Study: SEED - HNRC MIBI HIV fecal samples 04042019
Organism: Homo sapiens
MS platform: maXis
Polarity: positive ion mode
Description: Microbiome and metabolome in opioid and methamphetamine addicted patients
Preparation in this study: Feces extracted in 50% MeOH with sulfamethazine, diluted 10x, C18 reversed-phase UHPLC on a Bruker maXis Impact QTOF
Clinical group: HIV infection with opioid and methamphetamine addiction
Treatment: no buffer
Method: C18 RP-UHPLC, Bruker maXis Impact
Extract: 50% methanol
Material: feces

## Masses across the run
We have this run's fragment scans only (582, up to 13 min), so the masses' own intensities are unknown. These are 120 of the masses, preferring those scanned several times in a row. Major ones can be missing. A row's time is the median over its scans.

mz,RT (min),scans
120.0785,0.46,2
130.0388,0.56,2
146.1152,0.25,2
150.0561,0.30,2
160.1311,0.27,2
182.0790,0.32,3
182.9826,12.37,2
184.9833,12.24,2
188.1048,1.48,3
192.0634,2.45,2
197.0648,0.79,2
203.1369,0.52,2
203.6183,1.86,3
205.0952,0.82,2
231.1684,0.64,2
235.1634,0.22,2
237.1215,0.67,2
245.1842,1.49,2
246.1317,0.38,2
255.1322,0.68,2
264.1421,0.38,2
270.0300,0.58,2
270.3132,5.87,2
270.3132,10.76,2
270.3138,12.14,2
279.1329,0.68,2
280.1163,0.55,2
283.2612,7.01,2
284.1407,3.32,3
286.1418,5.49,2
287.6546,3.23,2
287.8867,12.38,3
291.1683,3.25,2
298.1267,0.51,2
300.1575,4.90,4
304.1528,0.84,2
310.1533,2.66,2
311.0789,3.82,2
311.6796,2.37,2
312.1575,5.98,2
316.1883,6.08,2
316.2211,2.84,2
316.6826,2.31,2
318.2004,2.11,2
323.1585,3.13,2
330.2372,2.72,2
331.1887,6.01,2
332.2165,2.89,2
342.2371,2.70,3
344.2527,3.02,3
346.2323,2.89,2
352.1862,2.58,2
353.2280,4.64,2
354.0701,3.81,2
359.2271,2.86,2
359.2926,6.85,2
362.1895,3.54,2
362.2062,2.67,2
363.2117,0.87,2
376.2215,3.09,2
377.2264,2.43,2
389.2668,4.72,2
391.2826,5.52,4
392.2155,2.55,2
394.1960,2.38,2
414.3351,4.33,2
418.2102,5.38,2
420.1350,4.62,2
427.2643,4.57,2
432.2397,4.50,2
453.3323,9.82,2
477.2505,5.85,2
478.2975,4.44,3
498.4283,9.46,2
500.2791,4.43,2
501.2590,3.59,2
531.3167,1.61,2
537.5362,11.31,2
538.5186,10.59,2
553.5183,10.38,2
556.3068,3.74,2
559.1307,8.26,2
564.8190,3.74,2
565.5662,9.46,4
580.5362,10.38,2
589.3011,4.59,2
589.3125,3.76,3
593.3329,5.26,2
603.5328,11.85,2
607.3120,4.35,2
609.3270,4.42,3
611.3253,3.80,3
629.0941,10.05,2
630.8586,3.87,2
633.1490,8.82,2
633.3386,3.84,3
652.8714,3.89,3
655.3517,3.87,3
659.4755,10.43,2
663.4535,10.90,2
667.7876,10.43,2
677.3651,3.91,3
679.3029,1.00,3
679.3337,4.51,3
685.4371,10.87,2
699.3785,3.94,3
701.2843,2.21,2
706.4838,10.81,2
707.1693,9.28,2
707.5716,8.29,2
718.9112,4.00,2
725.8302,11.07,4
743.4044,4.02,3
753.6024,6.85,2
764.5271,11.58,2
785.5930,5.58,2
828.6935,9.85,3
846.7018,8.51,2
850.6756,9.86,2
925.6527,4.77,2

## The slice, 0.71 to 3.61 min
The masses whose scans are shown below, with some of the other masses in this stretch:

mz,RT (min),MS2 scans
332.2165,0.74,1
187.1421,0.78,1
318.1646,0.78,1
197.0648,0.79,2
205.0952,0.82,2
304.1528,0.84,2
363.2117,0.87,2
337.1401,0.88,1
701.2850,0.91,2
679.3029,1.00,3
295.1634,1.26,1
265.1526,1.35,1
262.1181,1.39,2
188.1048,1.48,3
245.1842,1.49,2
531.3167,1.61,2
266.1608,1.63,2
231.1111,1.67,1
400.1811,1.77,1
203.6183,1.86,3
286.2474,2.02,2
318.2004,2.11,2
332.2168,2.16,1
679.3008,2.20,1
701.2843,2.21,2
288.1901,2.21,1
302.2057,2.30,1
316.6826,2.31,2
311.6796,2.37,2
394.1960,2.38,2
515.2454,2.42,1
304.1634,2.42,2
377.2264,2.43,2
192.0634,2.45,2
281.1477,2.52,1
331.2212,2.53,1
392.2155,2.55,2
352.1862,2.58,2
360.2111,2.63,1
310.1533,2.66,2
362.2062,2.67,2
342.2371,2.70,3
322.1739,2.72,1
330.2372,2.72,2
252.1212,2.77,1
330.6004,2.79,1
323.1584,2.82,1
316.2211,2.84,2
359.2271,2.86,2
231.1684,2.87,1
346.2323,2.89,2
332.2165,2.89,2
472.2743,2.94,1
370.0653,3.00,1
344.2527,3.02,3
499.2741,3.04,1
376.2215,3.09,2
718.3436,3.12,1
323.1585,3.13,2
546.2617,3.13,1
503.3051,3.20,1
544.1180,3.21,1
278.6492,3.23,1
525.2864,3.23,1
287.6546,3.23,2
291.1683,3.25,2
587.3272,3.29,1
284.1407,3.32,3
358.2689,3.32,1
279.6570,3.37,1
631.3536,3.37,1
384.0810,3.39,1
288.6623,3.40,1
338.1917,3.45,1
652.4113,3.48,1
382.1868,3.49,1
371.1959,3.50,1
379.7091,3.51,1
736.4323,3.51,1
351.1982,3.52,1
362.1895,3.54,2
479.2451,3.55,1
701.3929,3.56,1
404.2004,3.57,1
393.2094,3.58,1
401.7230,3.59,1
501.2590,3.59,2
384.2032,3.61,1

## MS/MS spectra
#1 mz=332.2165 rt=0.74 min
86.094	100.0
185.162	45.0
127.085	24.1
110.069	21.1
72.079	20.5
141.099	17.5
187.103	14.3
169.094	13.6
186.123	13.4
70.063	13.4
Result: Ion formula C15H30N3O5+; adduct and structure open. Much of the strong signal is not assigned to this ion.

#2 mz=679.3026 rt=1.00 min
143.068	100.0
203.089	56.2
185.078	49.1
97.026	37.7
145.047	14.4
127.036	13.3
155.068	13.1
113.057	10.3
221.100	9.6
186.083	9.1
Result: Ion formula probably C27H51O19+.
Annotated peaks:
m/z 221.100 C9H17O6+
m/z 203.089 C9H15O5+
m/z 185.078 C9H13O4+
m/z 155.068 C8H11O3+
m/z 145.047 C6H9O4+
m/z 143.068 C7H11O3+

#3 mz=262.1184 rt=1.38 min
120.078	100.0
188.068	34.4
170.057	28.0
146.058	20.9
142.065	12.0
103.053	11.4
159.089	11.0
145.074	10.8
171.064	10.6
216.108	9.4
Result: Small ions: 145.074 C9H9N2+, 103.053 C8H7+.

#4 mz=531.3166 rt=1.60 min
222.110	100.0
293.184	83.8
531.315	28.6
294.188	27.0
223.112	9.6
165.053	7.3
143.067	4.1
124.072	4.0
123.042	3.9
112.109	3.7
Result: [M+H]+ of C28H42N4O6, probably Kukoamine A, O=C(CCc1ccc(O)c(O)c1)NCCCNCCCCNCCCNC(=O)CCc1ccc(O)c(O)c1. Class: Phenols.
Annotated peaks:
m/z 531.315 C28H43N4O6+ precursor
m/z 293.184 C16H25N2O3+
m/z 222.110 C12H16NO3+
m/z 165.053 C9H9O3+
Possible structures for C28H42N4O6 [M+H]+ (probability):
Kukoamine A, O=C(CCc1ccc(O)c(O)c1)NCCCNCCCCNCCCNC(=O)CCc1ccc(O)c(O)c1: 0.79
Kukoamine B, NCCCN(CCCCNCCCNC(=O)CCc1ccc(O)c(O)c1)C(=O)CCc1ccc(O)c(O)c1: 0.14
none of these: 0.07

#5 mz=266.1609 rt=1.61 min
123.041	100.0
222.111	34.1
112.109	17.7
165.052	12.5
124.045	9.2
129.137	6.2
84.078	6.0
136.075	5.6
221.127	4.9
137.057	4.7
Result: Small ions: 129.137 C7H17N2+.

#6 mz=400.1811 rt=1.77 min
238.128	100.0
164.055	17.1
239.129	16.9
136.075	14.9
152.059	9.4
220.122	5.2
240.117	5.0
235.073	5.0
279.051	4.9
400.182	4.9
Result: Ion formula probably C16H26N5O7+.
Annotated peaks:
m/z 400.182 C16H26N5O7+ precursor
m/z 238.128 C10H16N5O2+ loss of C6H10O5
m/z 164.055 C6H6N5O+
m/z 136.075 C8H10NO+

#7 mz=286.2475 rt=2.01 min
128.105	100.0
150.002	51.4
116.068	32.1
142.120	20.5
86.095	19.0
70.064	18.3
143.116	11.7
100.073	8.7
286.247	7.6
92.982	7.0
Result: Small ions: 86.095 C5H12N+, 70.064 C4H8N+. Possible markers: 86.095 (leucine or isoleucine immonium), 70.064 (proline immonium).

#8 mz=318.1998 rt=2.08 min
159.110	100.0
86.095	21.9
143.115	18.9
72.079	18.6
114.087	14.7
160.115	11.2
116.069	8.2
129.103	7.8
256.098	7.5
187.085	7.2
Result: Likely formula C14H27N3O5 ([M+H]+, ion C14H28N3O5+). This scan alone may not settle the call.
Annotated peaks:
m/z 187.085 C11H11N2O+
m/z 159.110 C7H15N2O2+ loss of C7H13NO3
m/z 116.069 C5H10NO2+
m/z 86.095 C5H12N+
m/z 72.079 C4H10N+
Possible structures for C14H27N3O5 [M+H]+ (probability):
Ser-Val-Leu, CC(C)CC(NC(=O)C(NC(=O)C(N)CO)C(C)C)C(=O)O: 0.20
Ser-Val-Ile, CCC(C)C(NC(=O)C(NC(=O)C(N)CO)C(C)C)C(=O)O: 0.10
none of these: 0.70

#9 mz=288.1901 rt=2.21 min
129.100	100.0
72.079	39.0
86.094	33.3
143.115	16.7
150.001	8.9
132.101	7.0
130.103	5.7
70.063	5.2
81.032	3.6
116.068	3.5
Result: Likely formula C13H25N3O4 ([M+H]+, ion C13H26N3O4+). This scan alone may not settle the call.
Annotated peaks:
m/z 129.100 C6H13N2O+ loss of C7H13NO3
m/z 86.094 C5H12N+
m/z 72.079 C4H10N+
m/z 70.063 C4H8N+
Possible structures for C13H25N3O4 [M+H]+ (probability):
Gly-Ile-Val, CCC(C)C(NC(=O)CN)C(=O)NC(C(=O)O)C(C)C: 0.07
Gly-Val-Ile, CCC(C)C(NC(=O)C(NC(=O)CN)C(C)C)C(=O)O: 0.05
none of these: 0.88

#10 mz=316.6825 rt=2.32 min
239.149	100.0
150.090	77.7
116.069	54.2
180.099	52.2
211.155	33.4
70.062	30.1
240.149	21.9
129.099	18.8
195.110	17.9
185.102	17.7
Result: Small ions: 116.069 C5H10NO2+.

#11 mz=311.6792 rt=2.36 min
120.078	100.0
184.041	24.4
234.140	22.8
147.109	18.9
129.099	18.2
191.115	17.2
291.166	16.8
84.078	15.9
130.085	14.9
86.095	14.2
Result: Small ions: 86.095 C5H12N+.

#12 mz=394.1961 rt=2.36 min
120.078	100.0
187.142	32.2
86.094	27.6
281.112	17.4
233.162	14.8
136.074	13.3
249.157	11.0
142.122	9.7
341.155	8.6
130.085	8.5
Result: Ion formula C19H28N3O6+; adduct and structure open. This scan alone may not settle the call.

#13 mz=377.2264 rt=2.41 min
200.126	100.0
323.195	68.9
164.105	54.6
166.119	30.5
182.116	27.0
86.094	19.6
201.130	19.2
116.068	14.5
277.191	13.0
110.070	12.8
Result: Likely formula C17H32N2O7 ([M+H]+, ion C17H33N2O7+).

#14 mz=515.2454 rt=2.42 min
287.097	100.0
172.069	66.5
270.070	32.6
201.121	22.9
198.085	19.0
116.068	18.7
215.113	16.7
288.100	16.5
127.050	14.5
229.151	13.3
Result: Small ions: 172.069 C6H10N3O3+.

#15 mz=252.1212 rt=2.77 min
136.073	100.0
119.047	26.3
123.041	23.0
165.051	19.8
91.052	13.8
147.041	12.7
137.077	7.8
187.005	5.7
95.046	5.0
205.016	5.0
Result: Ion formula probably C13H18NO4+. This spectrum alone may not be enough to confirm it.
Annotated peaks:
m/z 147.041 C9H7O2+ loss of C4H11NO2
m/z 136.073 C8H10NO+ loss of C5H8O3
m/z 119.047 C8H7O+ loss of C5H11NO3

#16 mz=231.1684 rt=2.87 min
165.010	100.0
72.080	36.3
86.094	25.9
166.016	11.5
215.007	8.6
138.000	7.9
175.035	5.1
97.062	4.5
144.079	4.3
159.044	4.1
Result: Ion formula C11H23N2O3+; adduct and structure open. This scan alone may not settle the call. Much of the strong signal is not assigned to this ion.

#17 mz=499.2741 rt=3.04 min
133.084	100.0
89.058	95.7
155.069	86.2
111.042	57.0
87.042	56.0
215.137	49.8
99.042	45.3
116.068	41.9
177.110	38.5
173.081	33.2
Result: Small ions: 155.069 C8H11O3+.

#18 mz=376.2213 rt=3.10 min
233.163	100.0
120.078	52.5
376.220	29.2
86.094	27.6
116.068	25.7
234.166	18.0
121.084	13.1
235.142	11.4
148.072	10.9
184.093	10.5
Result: Likely formula C20H29N3O4 ([M+H]+, ion C20H30N3O4+).
Annotated peaks:
m/z 376.220 C20H30N3O4+ precursor
m/z 235.142 C13H19N2O2+ loss of C7H11NO2
m/z 233.163 C14H21N2O+ loss of C6H9NO3
m/z 116.068 C5H10NO2+
Possible structures for C20H29N3O4 [M+H]+ (probability):
Phe-Ile-Pro, CCC(C)C(NC(=O)C(N)Cc1ccccc1)C(=O)N1CCCC1C(=O)O: 0.05
Leu-Phe-Pro, CC(C)CC(N)C(=O)NC(Cc1ccccc1)C(=O)N1CCCC1C(=O)O: 0.04
Phe-Leu-Pro, CC(C)CC(NC(=O)C(N)Cc1ccccc1)C(=O)N1CCCC1C(=O)O: 0.04
Ile-Phe-Pro, CCC(C)C(N)C(=O)NC(Cc1ccccc1)C(=O)N1CCCC1C(=O)O: 0.04
none of these: 0.83

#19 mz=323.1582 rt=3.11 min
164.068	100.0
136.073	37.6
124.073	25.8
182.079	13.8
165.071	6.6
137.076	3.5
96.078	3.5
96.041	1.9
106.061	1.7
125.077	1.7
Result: Ion formula probably C16H23N2O5+.
Annotated peaks:
m/z 182.079 C9H12NO3+ loss of C7H11NO2
m/z 164.068 C9H10NO2+ loss of C7H13NO3
m/z 136.073 C8H10NO+ loss of C8H13NO4
m/z 124.073 C7H10NO+ loss of C9H13NO4

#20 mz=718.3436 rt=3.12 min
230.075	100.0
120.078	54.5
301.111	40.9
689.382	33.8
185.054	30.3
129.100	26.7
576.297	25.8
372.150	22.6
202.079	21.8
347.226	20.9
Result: Unknown.

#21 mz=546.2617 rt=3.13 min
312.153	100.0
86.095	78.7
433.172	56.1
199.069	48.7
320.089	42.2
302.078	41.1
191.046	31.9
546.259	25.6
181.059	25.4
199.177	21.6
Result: Small ions: 86.095 C5H12N+. Possible markers: 86.095 (leucine or isoleucine immonium).

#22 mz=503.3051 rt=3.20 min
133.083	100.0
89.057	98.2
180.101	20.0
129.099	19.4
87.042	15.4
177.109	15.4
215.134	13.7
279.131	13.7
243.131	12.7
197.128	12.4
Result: Unassigned.

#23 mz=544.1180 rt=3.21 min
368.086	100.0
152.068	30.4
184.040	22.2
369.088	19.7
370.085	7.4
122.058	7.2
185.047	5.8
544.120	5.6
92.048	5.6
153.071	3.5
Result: Neutral losses: C6H8O6 to 368.086. Small ions: 92.048 C6H6N+.

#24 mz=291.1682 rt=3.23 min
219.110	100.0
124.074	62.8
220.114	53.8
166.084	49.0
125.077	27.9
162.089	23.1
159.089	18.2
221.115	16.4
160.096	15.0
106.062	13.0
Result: Small ions: 160.096 C7H14NO3+, 159.089 C10H11N2+. Possible markers: 159.089 (tryptophan immonium).

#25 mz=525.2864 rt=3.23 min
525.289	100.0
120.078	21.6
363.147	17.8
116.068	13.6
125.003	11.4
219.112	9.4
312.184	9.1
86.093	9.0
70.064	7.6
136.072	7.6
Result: Small ions: 70.064 C4H8N+. Possible markers: 70.064 (proline immonium).

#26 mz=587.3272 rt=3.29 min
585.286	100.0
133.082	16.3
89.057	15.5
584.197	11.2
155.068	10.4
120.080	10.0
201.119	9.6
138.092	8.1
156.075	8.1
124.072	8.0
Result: Small ions: 156.075 C6H10N3O2+.

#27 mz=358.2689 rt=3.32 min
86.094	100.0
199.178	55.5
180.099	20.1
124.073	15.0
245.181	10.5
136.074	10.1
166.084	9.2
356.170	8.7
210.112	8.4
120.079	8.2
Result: Ion formula C18H36N3O4+; adduct and structure open. This scan alone may not settle the call.

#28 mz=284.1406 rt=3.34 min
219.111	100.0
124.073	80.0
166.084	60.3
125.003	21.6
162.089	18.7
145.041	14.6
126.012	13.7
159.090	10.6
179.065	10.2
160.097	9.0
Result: Tentative formulas, best first: C13H22N3O2S+, score 0.19.

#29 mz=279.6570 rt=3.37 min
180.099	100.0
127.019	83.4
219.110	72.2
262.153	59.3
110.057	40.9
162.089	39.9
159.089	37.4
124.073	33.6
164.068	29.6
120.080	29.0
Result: Unknown.

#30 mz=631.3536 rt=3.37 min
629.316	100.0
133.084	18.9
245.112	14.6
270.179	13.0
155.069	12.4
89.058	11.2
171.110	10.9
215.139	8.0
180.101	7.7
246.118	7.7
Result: Ion formula probably C28H55O15+. This scan alone may not settle the call. Much of the strong signal is not assigned to this ion.

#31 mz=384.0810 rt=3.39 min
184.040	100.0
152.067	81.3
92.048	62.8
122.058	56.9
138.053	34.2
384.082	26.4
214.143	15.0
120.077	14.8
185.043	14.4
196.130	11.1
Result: Likely formula C16H15F2N3O4S ([M+H]+, ion C16H16F2N3O4S+).
Annotated peaks:
m/z 384.082 C16H16F2N3O4S+ precursor
m/z 138.053 C7H8NO2+
m/z 122.058 C7H8NO+
m/z 92.048 C6H6N+
Possible structures for C16H15F2N3O4S [M+H]+ (probability):
COc1ccnc(CSn2cnc3c2CCC2=C3OC(F)(F)O2)c1OC: 0.16
COc1ccnc(CSc2nc3cc(OC(F)F)c(O)cc3[nH]2)c1OC (in silico): 0.09
Pantoprazole, COc1ccnc(CS(=O)c2nc3cc(OC(F)F)ccc3[nH]2)c1OC: 0.04
none of these: 0.71

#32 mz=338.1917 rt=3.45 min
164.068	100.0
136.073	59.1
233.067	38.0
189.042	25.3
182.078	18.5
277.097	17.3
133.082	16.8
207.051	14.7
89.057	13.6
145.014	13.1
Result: No annotation.

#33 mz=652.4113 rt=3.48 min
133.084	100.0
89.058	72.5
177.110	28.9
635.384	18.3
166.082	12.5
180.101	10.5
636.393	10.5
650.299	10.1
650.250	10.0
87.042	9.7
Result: [M+NH4]+ of C28H58O15, probably HO-PEG14-OH, OCCOCCOCCOCCOCCOCCOCCOCCOCCOCCOCCOCCOCCOCCO.
Annotated peaks:
m/z 180.101 C10H14NO2+
m/z 177.110 C8H17O4+
m/z 133.084 C6H13O3+
m/z 87.042 C4H7O2+
Possible structures for C28H58O15 [M+NH4]+ (probability):
HO-PEG14-OH, OCCOCCOCCOCCOCCOCCOCCOCCOCCOCCOCCOCCOCCOCCO: 0.78
none of these: 0.22

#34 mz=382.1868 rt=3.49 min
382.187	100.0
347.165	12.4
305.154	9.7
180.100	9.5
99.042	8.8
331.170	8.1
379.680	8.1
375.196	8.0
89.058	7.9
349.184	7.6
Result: Small ions: 89.058 C4H9O2+. Possible markers: 89.058 (polyethylene glycol unit).

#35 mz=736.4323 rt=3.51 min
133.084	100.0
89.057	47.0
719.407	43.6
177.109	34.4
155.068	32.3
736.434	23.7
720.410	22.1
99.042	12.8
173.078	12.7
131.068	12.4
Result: Ion formula probably C32H66NO17+.
Annotated peaks:
m/z 177.109 C8H17O4+
m/z 173.078 C8H13O4+
m/z 155.068 C8H11O3+
m/z 133.084 C6H13O3+
m/z 131.068 C6H11O3+

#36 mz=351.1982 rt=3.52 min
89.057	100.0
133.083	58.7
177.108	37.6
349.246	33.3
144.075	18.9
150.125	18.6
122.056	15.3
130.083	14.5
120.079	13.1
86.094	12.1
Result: Small ions: 144.075 C5H10N3O2+, 120.079 C8H10N+.

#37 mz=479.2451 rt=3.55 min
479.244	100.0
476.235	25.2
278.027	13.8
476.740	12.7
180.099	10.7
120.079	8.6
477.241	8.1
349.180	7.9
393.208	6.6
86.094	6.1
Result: Small ions: 120.079 C8H10N+. Possible markers: 120.079 (phenylalanine immonium).

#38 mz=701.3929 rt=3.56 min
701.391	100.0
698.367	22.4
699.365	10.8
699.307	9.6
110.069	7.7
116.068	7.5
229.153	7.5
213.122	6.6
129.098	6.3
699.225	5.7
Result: Small ions: 116.068 C5H10NO2+, 110.069 C5H8N3+. Possible markers: 110.069 (histidine immonium).

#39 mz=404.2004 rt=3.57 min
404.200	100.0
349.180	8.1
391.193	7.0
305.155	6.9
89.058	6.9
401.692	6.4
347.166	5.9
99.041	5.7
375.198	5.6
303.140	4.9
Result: Small ions: 89.058 C4H9O2+. Possible markers: 89.058 (polyethylene glycol unit).

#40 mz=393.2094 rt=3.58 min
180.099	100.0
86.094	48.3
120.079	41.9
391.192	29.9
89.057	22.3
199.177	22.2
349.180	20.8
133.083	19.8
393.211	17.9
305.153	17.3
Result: Small ions: 120.079 C8H10N+. Possible markers: 120.079 (phenylalanine immonium).

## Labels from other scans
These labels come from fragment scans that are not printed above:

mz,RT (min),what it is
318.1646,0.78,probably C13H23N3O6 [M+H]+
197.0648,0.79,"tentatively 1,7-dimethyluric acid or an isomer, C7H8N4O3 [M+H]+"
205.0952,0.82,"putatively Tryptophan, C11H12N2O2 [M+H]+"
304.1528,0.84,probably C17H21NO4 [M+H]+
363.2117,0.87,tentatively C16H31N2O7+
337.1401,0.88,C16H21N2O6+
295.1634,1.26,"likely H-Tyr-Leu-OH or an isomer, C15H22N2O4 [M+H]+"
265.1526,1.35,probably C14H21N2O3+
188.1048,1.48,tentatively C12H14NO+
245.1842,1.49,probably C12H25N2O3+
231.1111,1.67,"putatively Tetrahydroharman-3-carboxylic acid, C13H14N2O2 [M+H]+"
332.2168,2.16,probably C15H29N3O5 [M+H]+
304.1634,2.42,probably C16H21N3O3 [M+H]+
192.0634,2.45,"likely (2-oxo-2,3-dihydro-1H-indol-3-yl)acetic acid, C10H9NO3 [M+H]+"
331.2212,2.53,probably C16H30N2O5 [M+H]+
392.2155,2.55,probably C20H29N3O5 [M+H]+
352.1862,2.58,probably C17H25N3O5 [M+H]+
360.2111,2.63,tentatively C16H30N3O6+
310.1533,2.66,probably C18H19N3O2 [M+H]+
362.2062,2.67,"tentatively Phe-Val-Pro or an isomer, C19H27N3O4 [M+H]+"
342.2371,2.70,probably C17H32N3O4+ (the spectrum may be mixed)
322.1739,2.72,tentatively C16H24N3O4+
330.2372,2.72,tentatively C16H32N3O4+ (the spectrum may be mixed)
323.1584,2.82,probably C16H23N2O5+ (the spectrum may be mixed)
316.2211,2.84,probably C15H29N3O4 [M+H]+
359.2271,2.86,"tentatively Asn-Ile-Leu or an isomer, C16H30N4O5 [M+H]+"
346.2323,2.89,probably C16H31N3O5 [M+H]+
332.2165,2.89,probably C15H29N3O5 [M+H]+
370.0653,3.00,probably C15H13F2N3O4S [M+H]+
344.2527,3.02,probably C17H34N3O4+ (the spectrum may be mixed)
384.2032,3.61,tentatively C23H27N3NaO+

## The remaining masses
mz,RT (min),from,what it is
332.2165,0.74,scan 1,probably C15H30N3O5+ (the spectrum may be mixed)
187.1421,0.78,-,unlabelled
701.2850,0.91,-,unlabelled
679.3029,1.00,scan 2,tentatively C27H51O19+
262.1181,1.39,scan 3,unlabelled
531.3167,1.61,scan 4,"likely Kukoamine A, C28H42N4O6 [M+H]+"
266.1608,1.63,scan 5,unlabelled
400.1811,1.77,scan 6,tentatively C16H26N5O7+
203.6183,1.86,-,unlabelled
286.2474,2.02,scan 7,unlabelled
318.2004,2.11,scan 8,probably C14H27N3O5 [M+H]+
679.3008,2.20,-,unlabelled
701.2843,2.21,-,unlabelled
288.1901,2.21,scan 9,probably C13H25N3O4 [M+H]+
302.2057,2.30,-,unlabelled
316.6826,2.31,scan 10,unlabelled
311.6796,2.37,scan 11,unlabelled
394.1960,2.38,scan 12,probably C19H28N3O6+
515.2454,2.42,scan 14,unlabelled
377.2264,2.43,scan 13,probably C17H32N2O7 [M+H]+
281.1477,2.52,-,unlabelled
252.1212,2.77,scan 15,tentatively C13H18NO4+
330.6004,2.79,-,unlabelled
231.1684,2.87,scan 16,probably C11H23N2O3+ (the spectrum may be mixed)
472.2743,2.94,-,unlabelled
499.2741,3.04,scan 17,unlabelled
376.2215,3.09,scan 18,probably C20H29N3O4 [M+H]+
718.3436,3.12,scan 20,unlabelled
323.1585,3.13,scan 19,tentatively C16H23N2O5+
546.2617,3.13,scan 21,unlabelled
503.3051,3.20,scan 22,unlabelled
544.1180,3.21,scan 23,unlabelled
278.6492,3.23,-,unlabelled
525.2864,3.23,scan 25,unlabelled
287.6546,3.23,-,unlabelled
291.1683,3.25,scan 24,unlabelled
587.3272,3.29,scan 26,unlabelled
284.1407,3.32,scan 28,unlabelled
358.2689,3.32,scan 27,probably C18H36N3O4+
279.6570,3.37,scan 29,unlabelled
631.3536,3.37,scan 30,tentatively C28H55O15+ (the spectrum may be mixed)
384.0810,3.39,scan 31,probably C16H15F2N3O4S [M+H]+
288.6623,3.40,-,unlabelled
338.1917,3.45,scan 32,unlabelled
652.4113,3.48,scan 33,"likely HO-PEG14-OH, C28H58O15 [M+NH4]+, usually a lab contaminant"
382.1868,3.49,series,"probably a PEG-type polymer or detergent, in a series 44.026 Da apart in neutral mass"
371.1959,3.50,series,"probably a PEG-type polymer or detergent, in a series 44.026 Da apart in neutral mass"
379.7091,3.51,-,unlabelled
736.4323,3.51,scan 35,tentatively C32H66NO17+
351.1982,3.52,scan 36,unlabelled
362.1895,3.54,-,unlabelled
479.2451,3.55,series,"probably a PEG-type polymer or detergent, in a series 44.026 Da apart in neutral mass"
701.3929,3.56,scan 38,unlabelled
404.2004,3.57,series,"probably a PEG-type polymer or detergent, in a series 44.026 Da apart in neutral mass"
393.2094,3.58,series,"probably a PEG-type polymer or detergent, in a series 44.026 Da apart in neutral mass"
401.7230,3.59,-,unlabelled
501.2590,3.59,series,"probably a PEG-type polymer or detergent, in a series 44.026 Da apart in neutral mass"